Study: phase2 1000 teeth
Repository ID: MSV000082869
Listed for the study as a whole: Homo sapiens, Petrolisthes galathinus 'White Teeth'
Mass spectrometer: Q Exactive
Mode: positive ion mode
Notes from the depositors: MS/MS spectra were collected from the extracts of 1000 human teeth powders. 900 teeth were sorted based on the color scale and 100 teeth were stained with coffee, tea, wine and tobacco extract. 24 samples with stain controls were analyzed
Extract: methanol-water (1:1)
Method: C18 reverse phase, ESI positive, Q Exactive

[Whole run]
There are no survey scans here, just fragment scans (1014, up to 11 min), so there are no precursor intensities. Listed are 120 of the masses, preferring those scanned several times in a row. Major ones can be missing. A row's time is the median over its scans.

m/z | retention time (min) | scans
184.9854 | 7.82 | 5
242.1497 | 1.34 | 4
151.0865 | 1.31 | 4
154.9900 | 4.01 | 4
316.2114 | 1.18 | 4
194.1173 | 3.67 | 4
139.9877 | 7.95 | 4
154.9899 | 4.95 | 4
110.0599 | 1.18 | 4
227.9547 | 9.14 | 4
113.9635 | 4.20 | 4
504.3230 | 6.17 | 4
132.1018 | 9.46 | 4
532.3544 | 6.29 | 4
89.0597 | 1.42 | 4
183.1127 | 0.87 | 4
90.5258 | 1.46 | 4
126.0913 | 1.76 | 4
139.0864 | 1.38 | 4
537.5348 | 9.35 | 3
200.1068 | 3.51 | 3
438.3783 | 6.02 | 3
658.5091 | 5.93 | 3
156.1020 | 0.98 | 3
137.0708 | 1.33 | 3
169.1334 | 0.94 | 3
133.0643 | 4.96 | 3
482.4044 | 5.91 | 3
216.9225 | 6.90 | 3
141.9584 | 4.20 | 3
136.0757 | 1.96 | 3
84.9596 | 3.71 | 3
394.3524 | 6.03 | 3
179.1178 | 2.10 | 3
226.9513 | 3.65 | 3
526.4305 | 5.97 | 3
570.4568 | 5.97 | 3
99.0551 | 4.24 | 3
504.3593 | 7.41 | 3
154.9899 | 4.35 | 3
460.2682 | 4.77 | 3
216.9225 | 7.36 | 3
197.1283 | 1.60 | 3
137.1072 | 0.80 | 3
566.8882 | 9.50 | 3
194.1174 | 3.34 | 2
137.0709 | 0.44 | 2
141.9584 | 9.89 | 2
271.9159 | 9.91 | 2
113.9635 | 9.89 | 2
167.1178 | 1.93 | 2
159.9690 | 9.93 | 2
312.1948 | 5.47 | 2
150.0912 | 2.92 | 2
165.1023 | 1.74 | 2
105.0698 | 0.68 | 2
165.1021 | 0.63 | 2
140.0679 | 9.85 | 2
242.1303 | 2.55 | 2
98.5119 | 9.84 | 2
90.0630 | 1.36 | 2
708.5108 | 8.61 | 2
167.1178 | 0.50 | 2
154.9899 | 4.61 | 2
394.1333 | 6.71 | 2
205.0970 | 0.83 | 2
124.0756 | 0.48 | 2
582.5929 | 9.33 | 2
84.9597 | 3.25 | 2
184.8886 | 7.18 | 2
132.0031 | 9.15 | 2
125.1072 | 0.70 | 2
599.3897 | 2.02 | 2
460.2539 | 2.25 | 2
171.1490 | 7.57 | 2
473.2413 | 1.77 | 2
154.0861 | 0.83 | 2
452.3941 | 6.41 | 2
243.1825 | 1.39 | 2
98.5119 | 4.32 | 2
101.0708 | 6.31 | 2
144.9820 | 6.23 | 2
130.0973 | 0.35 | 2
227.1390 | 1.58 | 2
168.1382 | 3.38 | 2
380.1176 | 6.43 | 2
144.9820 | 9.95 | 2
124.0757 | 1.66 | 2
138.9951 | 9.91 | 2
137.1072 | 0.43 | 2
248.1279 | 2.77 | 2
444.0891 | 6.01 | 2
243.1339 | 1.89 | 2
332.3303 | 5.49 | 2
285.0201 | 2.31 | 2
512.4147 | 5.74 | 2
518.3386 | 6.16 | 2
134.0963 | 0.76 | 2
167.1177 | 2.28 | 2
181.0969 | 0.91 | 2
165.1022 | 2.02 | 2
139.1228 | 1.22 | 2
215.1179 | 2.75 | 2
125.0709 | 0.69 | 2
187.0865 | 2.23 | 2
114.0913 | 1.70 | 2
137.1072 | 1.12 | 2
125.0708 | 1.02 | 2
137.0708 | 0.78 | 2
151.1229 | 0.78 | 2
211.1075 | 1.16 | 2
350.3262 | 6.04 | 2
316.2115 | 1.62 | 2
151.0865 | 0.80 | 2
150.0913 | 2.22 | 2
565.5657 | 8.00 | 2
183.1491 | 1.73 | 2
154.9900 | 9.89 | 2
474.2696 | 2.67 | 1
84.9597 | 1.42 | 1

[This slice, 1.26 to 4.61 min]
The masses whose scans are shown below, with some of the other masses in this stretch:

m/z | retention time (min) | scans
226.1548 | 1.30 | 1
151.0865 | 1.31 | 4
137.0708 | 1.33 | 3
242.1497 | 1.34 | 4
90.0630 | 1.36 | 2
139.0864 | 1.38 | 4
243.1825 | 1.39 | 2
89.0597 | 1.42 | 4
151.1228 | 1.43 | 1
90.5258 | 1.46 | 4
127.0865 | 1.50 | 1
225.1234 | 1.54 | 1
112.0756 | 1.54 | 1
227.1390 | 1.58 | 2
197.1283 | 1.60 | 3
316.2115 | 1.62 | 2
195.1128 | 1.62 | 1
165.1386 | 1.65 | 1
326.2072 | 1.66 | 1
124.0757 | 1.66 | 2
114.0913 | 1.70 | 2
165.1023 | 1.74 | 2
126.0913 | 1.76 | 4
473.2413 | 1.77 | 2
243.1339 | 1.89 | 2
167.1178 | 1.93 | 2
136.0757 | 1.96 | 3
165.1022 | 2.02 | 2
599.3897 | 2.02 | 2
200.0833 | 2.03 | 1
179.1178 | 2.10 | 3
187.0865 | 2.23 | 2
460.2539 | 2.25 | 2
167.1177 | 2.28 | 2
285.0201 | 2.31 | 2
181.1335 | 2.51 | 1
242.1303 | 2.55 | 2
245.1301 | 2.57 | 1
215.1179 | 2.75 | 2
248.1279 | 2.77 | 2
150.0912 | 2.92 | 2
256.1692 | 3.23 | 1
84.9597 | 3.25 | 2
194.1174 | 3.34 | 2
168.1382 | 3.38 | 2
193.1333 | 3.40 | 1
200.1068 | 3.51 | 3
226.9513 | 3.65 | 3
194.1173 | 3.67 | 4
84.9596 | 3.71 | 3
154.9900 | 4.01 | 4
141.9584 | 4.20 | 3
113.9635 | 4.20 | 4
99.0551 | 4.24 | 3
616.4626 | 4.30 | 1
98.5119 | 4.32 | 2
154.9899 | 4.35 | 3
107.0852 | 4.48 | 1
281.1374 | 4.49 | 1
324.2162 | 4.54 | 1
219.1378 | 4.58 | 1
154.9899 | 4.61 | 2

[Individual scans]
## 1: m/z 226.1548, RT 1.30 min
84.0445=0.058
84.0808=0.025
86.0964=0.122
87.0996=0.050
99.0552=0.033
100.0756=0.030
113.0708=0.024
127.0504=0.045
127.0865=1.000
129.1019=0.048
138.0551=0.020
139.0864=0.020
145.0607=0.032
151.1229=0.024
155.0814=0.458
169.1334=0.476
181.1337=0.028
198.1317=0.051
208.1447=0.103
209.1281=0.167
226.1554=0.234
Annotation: C11H20N3O2+; most likely C11H19N3O2 as [M+H]+. No structure assigned. Confidence 0.87. Class: Carboxylic acids and derivatives.
Candidates for C11H19N3O2 [M+H]+, with the chance of each: NCC(=O)N1CCCC1C(=O)N1CCCC1 (in silico): 0.10 | other: 0.90
Peaks: m/z 84.0445 C4H6NO+ | m/z 86.0964 C5H12N+ | m/z 127.0504 C5H7N2O2+ (C6H13N lost) | m/z 127.0865 C6H11N2O+ (C5H9NO lost) | m/z 129.1019 C6H13N2O+ (C5H7NO lost) | m/z 155.0814 C7H11N2O2+ (C4H9N lost) | m/z 169.1334 C9H17N2O+ (C2H3NO lost) | m/z 208.1447 C11H18N3O+ (H2O lost) | m/z 209.1281 C11H17N2O2+ (NH3 lost) | m/z 226.1554 precursor

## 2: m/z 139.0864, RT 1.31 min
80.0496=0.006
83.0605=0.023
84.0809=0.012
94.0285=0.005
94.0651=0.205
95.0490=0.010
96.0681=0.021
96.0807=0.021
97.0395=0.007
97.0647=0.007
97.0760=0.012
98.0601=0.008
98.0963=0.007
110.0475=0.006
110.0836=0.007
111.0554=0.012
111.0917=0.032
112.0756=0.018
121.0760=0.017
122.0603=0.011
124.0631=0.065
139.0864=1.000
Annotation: Ion formula C7H11N2O+; adduct and structure open. Confidence 1.00.
Peaks: m/z 83.0605 C4H7N2+ (C3H4O lost) | m/z 84.0809 C5H10N+ (C2HNO lost) | m/z 94.0651 C6H8N+ (CH3NO lost) | m/z 95.0490 C6H7O+ (CH4N2 lost) | m/z 96.0807 C6H10N+ (HNCO lost) | m/z 97.0760 C5H9N2+ (C2H2O lost) | m/z 111.0554 C5H7N2O+ (C2H4 lost) | m/z 111.0917 C6H11N2+ (CO lost) | m/z 112.0756 C6H10NO+ (HCN lost) | m/z 121.0760 C7H9N2+ (H2O lost) | m/z 122.0603 C7H8NO+ (NH3 lost) | m/z 124.0631 C6H8N2O+• | m/z 139.0864 precursor

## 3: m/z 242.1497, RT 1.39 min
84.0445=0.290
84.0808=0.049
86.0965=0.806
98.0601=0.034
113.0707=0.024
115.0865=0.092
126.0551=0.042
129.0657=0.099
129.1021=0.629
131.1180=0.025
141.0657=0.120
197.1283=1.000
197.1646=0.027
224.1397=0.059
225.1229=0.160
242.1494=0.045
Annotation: Ion formula C11H20N3O3+; adduct and structure open. Confidence 1.00. Class: Carboxylic acids and derivatives.
Peaks: m/z 84.0445 C4H6NO+ | m/z 84.0808 C5H10N+ | m/z 86.0965 C5H12N+ | m/z 115.0865 C5H11N2O+ | m/z 126.0551 C6H8NO2+ | m/z 129.0657 C5H9N2O2+ | m/z 129.1021 C6H13N2O+ | m/z 141.0657 C6H9N2O2+ | m/z 197.1283 C10H17N2O2+ (CH3NO lost) | m/z 224.1397 C11H18N3O2+ (H2O lost) | m/z 225.1229 C11H17N2O3+ (NH3 lost) | m/z 242.1494 precursor

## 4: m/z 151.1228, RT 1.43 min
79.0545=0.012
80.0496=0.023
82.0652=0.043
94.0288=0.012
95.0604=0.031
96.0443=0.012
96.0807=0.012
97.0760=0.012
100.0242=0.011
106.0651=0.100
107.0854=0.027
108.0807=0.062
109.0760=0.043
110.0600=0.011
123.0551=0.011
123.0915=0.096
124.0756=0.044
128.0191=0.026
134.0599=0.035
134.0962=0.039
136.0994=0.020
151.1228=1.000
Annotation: C9H15N2+; most likely C9H14N2 as [M+H]+. No structure assigned. Confidence 0.82.
Peaks: m/z 79.0545 C6H7+ (C3H8N2 lost) | m/z 80.0496 C5H6N+ (C4H9N lost) | m/z 82.0652 C5H8N+ (C4H7N lost) | m/z 95.0604 C5H7N2+ (C4H8 lost) | m/z 96.0807 C6H10N+ (C3H5N lost) | m/z 97.0760 C5H9N2+ (C4H6 lost) | m/z 106.0651 C7H8N+ (C2H7N lost) | m/z 107.0854 C8H11+ (CH4N2 lost) | m/z 108.0807 C7H10N+ (C2H5N lost) | m/z 109.0760 C6H9N2+ (C3H6 lost) | m/z 123.0915 C7H11N2+ (C2H4 lost) | m/z 134.0962 C9H12N+ (NH3 lost) | m/z 136.0994 C8H12N2+• | m/z 151.1228 precursor

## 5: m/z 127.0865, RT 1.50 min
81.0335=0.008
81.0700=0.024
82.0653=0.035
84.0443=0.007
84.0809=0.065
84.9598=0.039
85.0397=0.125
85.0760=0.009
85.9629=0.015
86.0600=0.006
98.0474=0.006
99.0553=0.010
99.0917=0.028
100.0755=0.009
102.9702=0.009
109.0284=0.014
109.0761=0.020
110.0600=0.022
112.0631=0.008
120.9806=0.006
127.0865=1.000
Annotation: C6H11N2O+; most likely C6H10N2O as [M+H]+. No structure assigned. Confidence 0.94.
Candidates for C6H10N2O [M+H]+, with the chance of each: 5-propan-2-yl-1H-imidazol-4-ol, CC(C)c1[nH]cnc1O: 0.08 | 4-propyl-1,3-dihydroimidazol-2-one, CCCc1c[nH]c(=O)[nH]1: 0.05 | other: 0.87
Peaks: m/z 81.0335 C5H5O+ (CH6N2 lost) | m/z 82.0653 C5H8N+ (CH3NO lost) | m/z 84.0443 C4H6NO+ (C2H5N lost) | m/z 84.0809 C5H10N+ (HNCO lost) | m/z 85.0397 C3H5N2O+ (C3H6 lost) | m/z 85.0760 C4H9N2+ (C2H2O lost) | m/z 86.0600 C4H8NO+ (C2H3N lost) | m/z 99.0553 C4H7N2O+ (C2H4 lost) | m/z 99.0917 C5H11N2+ (CO lost) | m/z 100.0755 C5H10NO+ (HCN lost) | m/z 109.0761 C6H9N2+ (H2O lost) | m/z 110.0600 C6H8NO+ (NH3 lost) | m/z 127.0865 precursor

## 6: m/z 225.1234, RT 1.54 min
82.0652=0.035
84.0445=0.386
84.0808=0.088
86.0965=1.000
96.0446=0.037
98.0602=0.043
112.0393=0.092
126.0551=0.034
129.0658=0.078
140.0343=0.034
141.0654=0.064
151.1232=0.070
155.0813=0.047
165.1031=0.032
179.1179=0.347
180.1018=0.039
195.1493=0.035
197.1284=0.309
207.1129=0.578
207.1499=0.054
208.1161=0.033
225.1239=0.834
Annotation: C11H17N2O3+; most likely C11H16N2O3 as [M+H]+. No structure assigned. Confidence 0.75.
Peaks: m/z 84.0445 C4H6NO+ | m/z 84.0808 C5H10N+ | m/z 86.0965 C5H12N+ | m/z 98.0602 C5H8NO+ | m/z 112.0393 C5H6NO2+ | m/z 129.0658 C5H9N2O2+ (C6H8O lost) | m/z 141.0654 C6H9N2O2+ (C5H8O lost) | m/z 151.1232 C9H15N2+ (C2H2O3 lost) | m/z 155.0813 C7H11N2O2+ (C4H6O lost) | m/z 179.1179 C10H15N2O+ (CH2O2 lost) | m/z 197.1284 C10H17N2O2+ (CO lost) | m/z 207.1129 C11H15N2O2+ (H2O lost) | m/z 225.1239 precursor

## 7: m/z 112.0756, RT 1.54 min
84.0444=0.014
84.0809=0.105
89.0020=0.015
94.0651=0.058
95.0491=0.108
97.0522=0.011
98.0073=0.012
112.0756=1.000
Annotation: Ion formula C6H10NO+; adduct and structure open. Confidence 1.00.
Peaks: m/z 84.0444 C4H6NO+ (C2H4 lost) | m/z 84.0809 C5H10N+ (CO lost) | m/z 94.0651 C6H8N+ (H2O lost) | m/z 95.0491 C6H7O+ (NH3 lost) | m/z 112.0756 precursor

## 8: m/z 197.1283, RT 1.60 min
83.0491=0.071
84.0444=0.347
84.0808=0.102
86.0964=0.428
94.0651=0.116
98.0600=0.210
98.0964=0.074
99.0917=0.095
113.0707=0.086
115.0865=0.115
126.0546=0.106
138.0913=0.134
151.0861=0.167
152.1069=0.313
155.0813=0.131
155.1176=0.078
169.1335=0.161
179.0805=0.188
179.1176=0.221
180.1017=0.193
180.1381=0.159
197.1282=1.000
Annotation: Ion formula C10H17N2O2+; adduct and structure open. Confidence 0.98.
Peaks: m/z 83.0491 C5H7O+ | m/z 84.0444 C4H6NO+ | m/z 84.0808 C5H10N+ | m/z 86.0964 C5H12N+ | m/z 94.0651 C6H8N+ | m/z 98.0600 C5H8NO+ (C5H9NO lost) | m/z 98.0964 C6H12N+ (C4H5NO2 lost) | m/z 99.0917 C5H11N2+ (C5H6O2 lost) | m/z 113.0707 C5H9N2O+ (C5H8O lost) | m/z 115.0865 C5H11N2O+ (C5H6O lost) | m/z 126.0546 C6H8NO2+ (C4H9N lost) | m/z 138.0913 C8H12NO+ (C2H5NO lost) | m/z 151.0861 C8H11N2O+ (C2H6O lost) | m/z 152.1069 C9H14NO+ (CH3NO lost) | m/z 155.0813 C7H11N2O2+ (C3H6 lost) | m/z 155.1176 C8H15N2O+ (C2H2O lost) | m/z 169.1335 C9H17N2O+ (CO lost) | m/z 179.1176 C10H15N2O+ (H2O lost) | m/z 180.1017 C10H14NO2+ (NH3 lost) | m/z 197.1282 precursor

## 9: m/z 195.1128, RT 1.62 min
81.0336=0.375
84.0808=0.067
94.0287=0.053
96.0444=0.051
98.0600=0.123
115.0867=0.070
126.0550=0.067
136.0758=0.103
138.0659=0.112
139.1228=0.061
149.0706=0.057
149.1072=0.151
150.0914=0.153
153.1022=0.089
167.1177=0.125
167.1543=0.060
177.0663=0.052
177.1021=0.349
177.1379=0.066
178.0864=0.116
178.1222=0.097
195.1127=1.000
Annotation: Tentative composition C10H15N2O2+. Confidence 0.82.
Candidates for C10H14N2O2 [M+H]+, with the chance of each: O=C1C2CCCN2C(=O)C2CCCN12: 0.05 | Laccarin, CC(O)=C1C(O)=NC2C1=NCCC2C: 0.04 | O=C1NCCCC1NC(=O)C12CC1C2: 0.03 | other: 0.88
Peaks: m/z 81.0336 C5H5O+ | m/z 84.0808 C5H10N+ | m/z 94.0287 C5H4NO+ | m/z 96.0444 C5H6NO+ (C5H9NO lost) | m/z 98.0600 C5H8NO+ (C5H7NO lost) | m/z 115.0867 C5H11N2O+ (C5H4O lost) | m/z 126.0550 C6H8NO2+ (C4H7N lost) | m/z 136.0758 C8H10NO+ (C2H5NO lost) | m/z 139.1228 C8H15N2+ (C2O2 lost) | m/z 149.0706 C8H9N2O+ (C2H6O lost) | m/z 149.1072 C9H13N2+ (CH2O2 lost) | m/z 150.0914 C9H12NO+ (CH3NO lost) | m/z 153.1022 C8H13N2O+ (C2H2O lost) | m/z 167.1177 C9H15N2O+ (CO lost) | m/z 177.1021 C10H13N2O+ (H2O lost) | m/z 178.0864 C10H12NO2+ (NH3 lost) | m/z 195.1127 precursor

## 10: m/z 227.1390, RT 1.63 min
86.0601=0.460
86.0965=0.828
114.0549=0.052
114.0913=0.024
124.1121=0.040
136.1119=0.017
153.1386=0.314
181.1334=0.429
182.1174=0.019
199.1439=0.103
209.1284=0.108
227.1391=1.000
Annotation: C11H19N2O3+; most likely C11H18N2O3 as [M+H]+. No structure assigned. Confidence 0.98. Class: Carboxylic acids and derivatives.
Candidates for C11H18N2O3 [M+H]+, with the chance of each: CC(C)CC1NC(=O)C2C(O)CCN2C1=O: 0.27 | cyclo(L-Leu-L-4-Hyp), CC(C)CC1NC(=O)C2CC(O)CN2C1=O: 0.12 | cyclo(2-Hydroxy-Pro-Leu), CC(C)CC1NC(=O)C2(O)CCCN2C1=O: 0.09 | CCC(C)C1NC(=O)C2C(O)CCN2C1=O: 0.06 | CC(C)CC1N=C(O)C2CCC(O)N2C1=O: 0.06 | other: 0.40
Peaks: m/z 86.0601 C4H8NO+ | m/z 86.0965 C5H12N+ | m/z 114.0549 C5H8NO2+ | m/z 124.1121 C8H14N+ | m/z 153.1386 C9H17N2+ (C2H2O3 lost) | m/z 181.1334 C10H17N2O+ (CH2O2 lost) | m/z 199.1439 C10H19N2O2+ (CO lost) | m/z 209.1284 C11H17N2O2+ (H2O lost) | m/z 227.1391 precursor

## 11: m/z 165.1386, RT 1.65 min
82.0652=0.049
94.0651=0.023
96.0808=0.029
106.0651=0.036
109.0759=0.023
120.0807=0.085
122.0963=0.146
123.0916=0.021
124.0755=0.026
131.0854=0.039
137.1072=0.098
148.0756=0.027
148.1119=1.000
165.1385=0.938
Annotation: C10H17N2+; most likely C10H16N2 as [M+H]+. No structure assigned. Confidence 0.81.
Peaks: m/z 82.0652 C5H8N+ (C5H9N lost) | m/z 120.0807 C8H10N+ (C2H7N lost) | m/z 122.0963 C8H12N+ (C2H5N lost) | m/z 137.1072 C8H13N2+ (C2H4 lost) | m/z 148.1119 C10H14N+ (NH3 lost) | m/z 165.1385 precursor

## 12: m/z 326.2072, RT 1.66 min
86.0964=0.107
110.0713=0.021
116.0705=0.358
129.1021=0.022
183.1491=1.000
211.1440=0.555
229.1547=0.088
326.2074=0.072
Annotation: C16H28N3O4+; most likely C16H27N3O4 as [M+H]+. No structure assigned. Confidence 1.00.
Candidates for C16H27N3O4 [M+H]+, with the chance of each: Pro-Ile-Pro, CCC(C)C(NC(=O)C1CCCN1)C(=O)N1CCCC1C(=O)O: 0.47 | Pro-Leu-Pro, CC(C)CC(NC(=O)C1CCCN1)C(=O)N1CCCC1C(=O)O: 0.14 | other: 0.39
Peaks: m/z 86.0964 C5H12N+ | m/z 116.0705 C5H10NO2+ | m/z 183.1491 C10H19N2O+ | m/z 211.1440 C11H19N2O2+ | m/z 229.1547 C11H21N2O3+ (C5H7NO lost) | m/z 326.2074 precursor

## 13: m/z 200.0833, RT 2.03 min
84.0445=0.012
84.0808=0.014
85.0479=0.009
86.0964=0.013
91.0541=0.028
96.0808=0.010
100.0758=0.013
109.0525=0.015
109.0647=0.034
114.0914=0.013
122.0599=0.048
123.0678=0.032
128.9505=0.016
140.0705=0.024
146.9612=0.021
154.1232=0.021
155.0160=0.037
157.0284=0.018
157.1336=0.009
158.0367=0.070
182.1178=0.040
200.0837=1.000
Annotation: Precursor loses C3H6 to 158.0367. Small ions: 122.0599 C7H8NO+, 114.0914 C6H12NO+, 109.0647 C7H9O+, 100.0758 C5H10NO+, 96.0808 C6H10N+, 91.0541 C7H7+, 86.0964 C5H12N+, 84.0808 C5H10N+, 84.0445 C4H6NO+. Commonly read as 91.0541 (benzyl or tropylium), 86.0964 (leucine or isoleucine immonium), 84.0808 (lysine or pipecolate immonium), though other structures fit.

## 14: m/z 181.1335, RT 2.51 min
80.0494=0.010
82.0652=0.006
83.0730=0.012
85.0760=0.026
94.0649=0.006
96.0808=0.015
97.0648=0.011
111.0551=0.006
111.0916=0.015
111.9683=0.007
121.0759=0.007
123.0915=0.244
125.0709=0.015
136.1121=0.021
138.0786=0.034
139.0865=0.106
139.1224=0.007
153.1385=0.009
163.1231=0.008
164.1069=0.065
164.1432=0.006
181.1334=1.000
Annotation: Ion formula C10H17N2O+; adduct and structure open. Confidence 0.99.
Peaks: m/z 85.0760 C4H9N2+ (C6H8O lost) | m/z 96.0808 C6H10N+ (C4H7NO lost) | m/z 97.0648 C6H9O+ (C4H8N2 lost) | m/z 111.0916 C6H11N2+ (C4H6O lost) | m/z 123.0915 C7H11N2+ (C3H6O lost) | m/z 125.0709 C6H9N2O+ (C4H8 lost) | m/z 136.1121 C9H14N+ (CH3NO lost) | m/z 138.0786 C7H10N2O+• | m/z 139.0865 C7H11N2O+ (C3H6 lost) | m/z 164.1069 C10H14NO+ (NH3 lost) | m/z 181.1334 precursor

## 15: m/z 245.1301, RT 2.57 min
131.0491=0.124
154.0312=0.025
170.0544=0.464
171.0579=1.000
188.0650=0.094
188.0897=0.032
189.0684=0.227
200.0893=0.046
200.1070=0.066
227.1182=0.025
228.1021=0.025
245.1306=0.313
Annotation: Tentative composition C3H17N8O5+. Possibly formed in the source. Much of the strong signal is not assigned to this ion.

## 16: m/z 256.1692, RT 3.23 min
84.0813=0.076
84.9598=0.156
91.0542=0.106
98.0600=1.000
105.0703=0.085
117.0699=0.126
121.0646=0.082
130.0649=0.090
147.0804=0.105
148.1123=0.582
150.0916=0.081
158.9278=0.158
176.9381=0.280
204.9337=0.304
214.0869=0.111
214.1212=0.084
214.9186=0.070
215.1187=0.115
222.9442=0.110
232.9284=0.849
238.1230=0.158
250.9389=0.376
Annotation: Ion formula C17H22NO+; adduct and structure open.

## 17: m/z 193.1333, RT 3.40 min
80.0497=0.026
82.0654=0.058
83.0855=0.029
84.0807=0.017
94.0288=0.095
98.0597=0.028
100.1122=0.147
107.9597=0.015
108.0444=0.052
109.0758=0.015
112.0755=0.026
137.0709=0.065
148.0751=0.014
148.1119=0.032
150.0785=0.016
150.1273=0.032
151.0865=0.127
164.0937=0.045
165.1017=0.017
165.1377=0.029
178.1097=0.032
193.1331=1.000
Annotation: C11H17N2O+; most likely C11H16N2O as [M+H]+. No structure assigned. Confidence 0.74.
Peaks: m/z 80.0497 C5H6N+ | m/z 82.0654 C5H8N+ | m/z 83.0855 C6H11+ | m/z 84.0807 C5H10N+ | m/z 94.0288 C5H4NO+ (C6H13N lost) | m/z 98.0597 C5H8NO+ (C6H9N lost) | m/z 100.1122 C6H14N+ (C5H3NO lost) | m/z 108.0444 C6H6NO+ (C5H11N lost) | m/z 109.0758 C6H9N2+ (C5H8O lost) | m/z 112.0755 C6H10NO+ (C5H7N lost) | m/z 137.0709 C7H9N2O+ (C4H8 lost) | m/z 148.0751 C9H10NO+ (C2H7N lost) | m/z 148.1119 C10H14N+ (CH3NO lost) | m/z 150.0785 C8H10N2O+• | m/z 150.1273 C10H16N+ (HNCO lost) | m/z 151.0865 C8H11N2O+ (C3H6 lost) | m/z 164.0937 C9H12N2O+• | m/z 165.1017 C9H13N2O+ (C2H4 lost) | m/z 165.1377 C10H17N2+ (CO lost) | m/z 178.1097 C10H14N2O+• | m/z 193.1331 precursor

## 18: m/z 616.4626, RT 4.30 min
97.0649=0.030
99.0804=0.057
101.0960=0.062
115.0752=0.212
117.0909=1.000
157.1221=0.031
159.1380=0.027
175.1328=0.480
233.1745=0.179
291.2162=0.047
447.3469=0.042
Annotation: PPG (10), CC(O)COC(C)COC(C)COC(C)COC(C)COC(C)COC(C)COC(C)COC(C)COC(C)CO or a close isomer (C30H62O11, [M+NH4]+). Confidence 0.95. Class: Organooxygen compounds.
Candidates for C30H62O11 [M+NH4]+, with the chance of each: PPG (10), CC(O)COC(C)COC(C)COC(C)COC(C)COC(C)COC(C)COC(C)COC(C)COC(C)CO: 0.48 | CC(O)COC(C)COC(C)COC(C)COC(C)COCC(C)OCC(C)OCC(C)OCC(C)OCC(C)O: 0.10 | other: 0.42
Peaks: m/z 99.0804 C6H11O+ | m/z 101.0960 C6H13O+ | m/z 115.0752 C6H11O2+ | m/z 117.0909 C6H13O2+ | m/z 175.1328 C9H19O3+ | m/z 233.1745 C12H25O4+ | m/z 291.2162 C15H31O5+

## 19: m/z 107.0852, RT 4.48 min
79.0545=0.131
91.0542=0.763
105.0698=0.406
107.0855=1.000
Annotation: Ion formula C8H11+; adduct and structure open. Confidence 1.00.
Peaks: m/z 79.0545 C6H7+ (C2H4 lost) | m/z 91.0542 C7H7+ (CH4 lost) | m/z 107.0855 precursor

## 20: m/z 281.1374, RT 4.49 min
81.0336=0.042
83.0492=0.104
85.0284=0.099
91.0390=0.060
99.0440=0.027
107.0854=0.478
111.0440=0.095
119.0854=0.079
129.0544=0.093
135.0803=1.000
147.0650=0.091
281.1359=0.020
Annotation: Ion formula C15H21O5+; adduct and structure open. Confidence 0.99.
Candidates for C15H22O6 [M+H-H2O]+, with the chance of each: Cc1ccc(C2OC(CO)C(O)C(C(O)CO)O2)cc1C: 0.09 | Cc1ccc(C2OCC(O)C(C(O)C(O)CO)O2)c(C)c1: 0.05 | other: 0.86
Peaks: m/z 81.0336 C5H5O+ | m/z 83.0492 C5H7O+ | m/z 85.0284 C4H5O2+ | m/z 91.0390 C3H7O3+ | m/z 107.0854 C8H11+ | m/z 111.0440 C6H7O2+ | m/z 119.0854 C9H11+ | m/z 129.0544 C6H9O3+ | m/z 135.0803 C9H11O+ | m/z 147.0650 C6H11O4+ | m/z 281.1359 precursor

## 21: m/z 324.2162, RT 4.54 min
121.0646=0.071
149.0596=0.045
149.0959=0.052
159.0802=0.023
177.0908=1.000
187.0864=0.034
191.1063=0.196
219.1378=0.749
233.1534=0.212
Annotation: Ion formula C18H30NO4+; adduct and structure open. Confidence 0.99.
Peaks: m/z 121.0646 C8H9O+ | m/z 149.0596 C9H9O2+ | m/z 149.0959 C10H13O+ | m/z 177.0908 C11H13O2+ | m/z 191.1063 C12H15O2+ | m/z 219.1378 C14H19O2+ | m/z 233.1534 C15H21O2+ (C3H9NO2 lost)

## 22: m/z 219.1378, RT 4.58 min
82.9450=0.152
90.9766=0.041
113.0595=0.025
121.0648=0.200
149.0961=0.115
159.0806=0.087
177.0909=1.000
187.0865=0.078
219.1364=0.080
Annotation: Ion formula C14H19O2+; adduct and structure open. Confidence 1.00.
Peaks: m/z 121.0648 C8H9O+ (C6H10O lost) | m/z 149.0961 C10H13O+ (C4H6O lost) | m/z 159.0806 C11H11O+ (C3H8O lost) | m/z 177.0909 C11H13O2+ (C3H6 lost) | m/z 219.1364 precursor

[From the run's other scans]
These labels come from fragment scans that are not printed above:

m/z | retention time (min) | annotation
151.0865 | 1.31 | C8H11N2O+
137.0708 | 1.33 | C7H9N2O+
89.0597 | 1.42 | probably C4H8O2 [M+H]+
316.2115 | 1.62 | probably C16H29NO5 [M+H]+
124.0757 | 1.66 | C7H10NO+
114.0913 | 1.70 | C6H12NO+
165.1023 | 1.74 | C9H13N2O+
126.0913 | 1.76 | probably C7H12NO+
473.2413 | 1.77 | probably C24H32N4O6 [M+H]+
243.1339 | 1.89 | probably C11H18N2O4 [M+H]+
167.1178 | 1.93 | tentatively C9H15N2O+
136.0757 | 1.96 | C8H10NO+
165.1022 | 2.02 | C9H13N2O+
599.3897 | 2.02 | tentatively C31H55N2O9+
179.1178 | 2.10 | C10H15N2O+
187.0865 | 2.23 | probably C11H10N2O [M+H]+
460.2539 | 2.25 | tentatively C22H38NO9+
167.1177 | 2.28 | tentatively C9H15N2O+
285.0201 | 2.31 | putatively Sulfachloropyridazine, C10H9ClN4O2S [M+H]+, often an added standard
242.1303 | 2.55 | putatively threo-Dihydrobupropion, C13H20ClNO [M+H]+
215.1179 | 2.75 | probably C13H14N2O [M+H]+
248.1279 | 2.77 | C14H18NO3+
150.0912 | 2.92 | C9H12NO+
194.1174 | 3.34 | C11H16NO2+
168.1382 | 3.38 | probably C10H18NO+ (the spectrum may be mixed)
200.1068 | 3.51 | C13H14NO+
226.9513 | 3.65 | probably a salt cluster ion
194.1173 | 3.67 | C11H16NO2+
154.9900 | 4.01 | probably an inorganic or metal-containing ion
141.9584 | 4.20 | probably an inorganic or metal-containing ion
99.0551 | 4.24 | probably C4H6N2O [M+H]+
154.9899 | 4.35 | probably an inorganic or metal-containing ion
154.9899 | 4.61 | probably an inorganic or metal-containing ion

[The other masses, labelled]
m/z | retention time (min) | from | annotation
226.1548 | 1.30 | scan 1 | probably C11H19N3O2 [M+H]+
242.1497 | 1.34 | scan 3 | C11H20N3O3+
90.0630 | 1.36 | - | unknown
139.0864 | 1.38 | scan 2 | C7H11N2O+
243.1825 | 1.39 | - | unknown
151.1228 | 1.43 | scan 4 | probably C9H14N2 [M+H]+
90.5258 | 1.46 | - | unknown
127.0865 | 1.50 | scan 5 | probably C6H10N2O [M+H]+
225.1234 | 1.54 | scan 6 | probably C11H16N2O3 [M+H]+
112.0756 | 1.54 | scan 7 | C6H10NO+
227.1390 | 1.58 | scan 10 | probably C11H18N2O3 [M+H]+
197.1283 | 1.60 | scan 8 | C10H17N2O2+
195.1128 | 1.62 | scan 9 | tentatively C10H15N2O2+
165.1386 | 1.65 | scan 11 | probably C10H16N2 [M+H]+
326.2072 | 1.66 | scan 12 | probably C16H27N3O4 [M+H]+
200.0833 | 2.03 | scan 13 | unknown
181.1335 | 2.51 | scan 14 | C10H17N2O+
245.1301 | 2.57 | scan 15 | tentatively C3H17N8O5+ (the spectrum may be mixed)
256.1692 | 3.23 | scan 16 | probably C17H22NO+
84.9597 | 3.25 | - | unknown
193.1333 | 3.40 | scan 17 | probably C11H16N2O [M+H]+
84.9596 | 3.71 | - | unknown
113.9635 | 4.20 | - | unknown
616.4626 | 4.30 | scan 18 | PPG (10) or an isomer, C30H62O11 [M+NH4]+, usually a lab contaminant
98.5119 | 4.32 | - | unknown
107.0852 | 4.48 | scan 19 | C8H11+
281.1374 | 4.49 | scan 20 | C15H21O5+
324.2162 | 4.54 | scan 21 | C18H30NO4+
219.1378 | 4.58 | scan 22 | C14H19O2+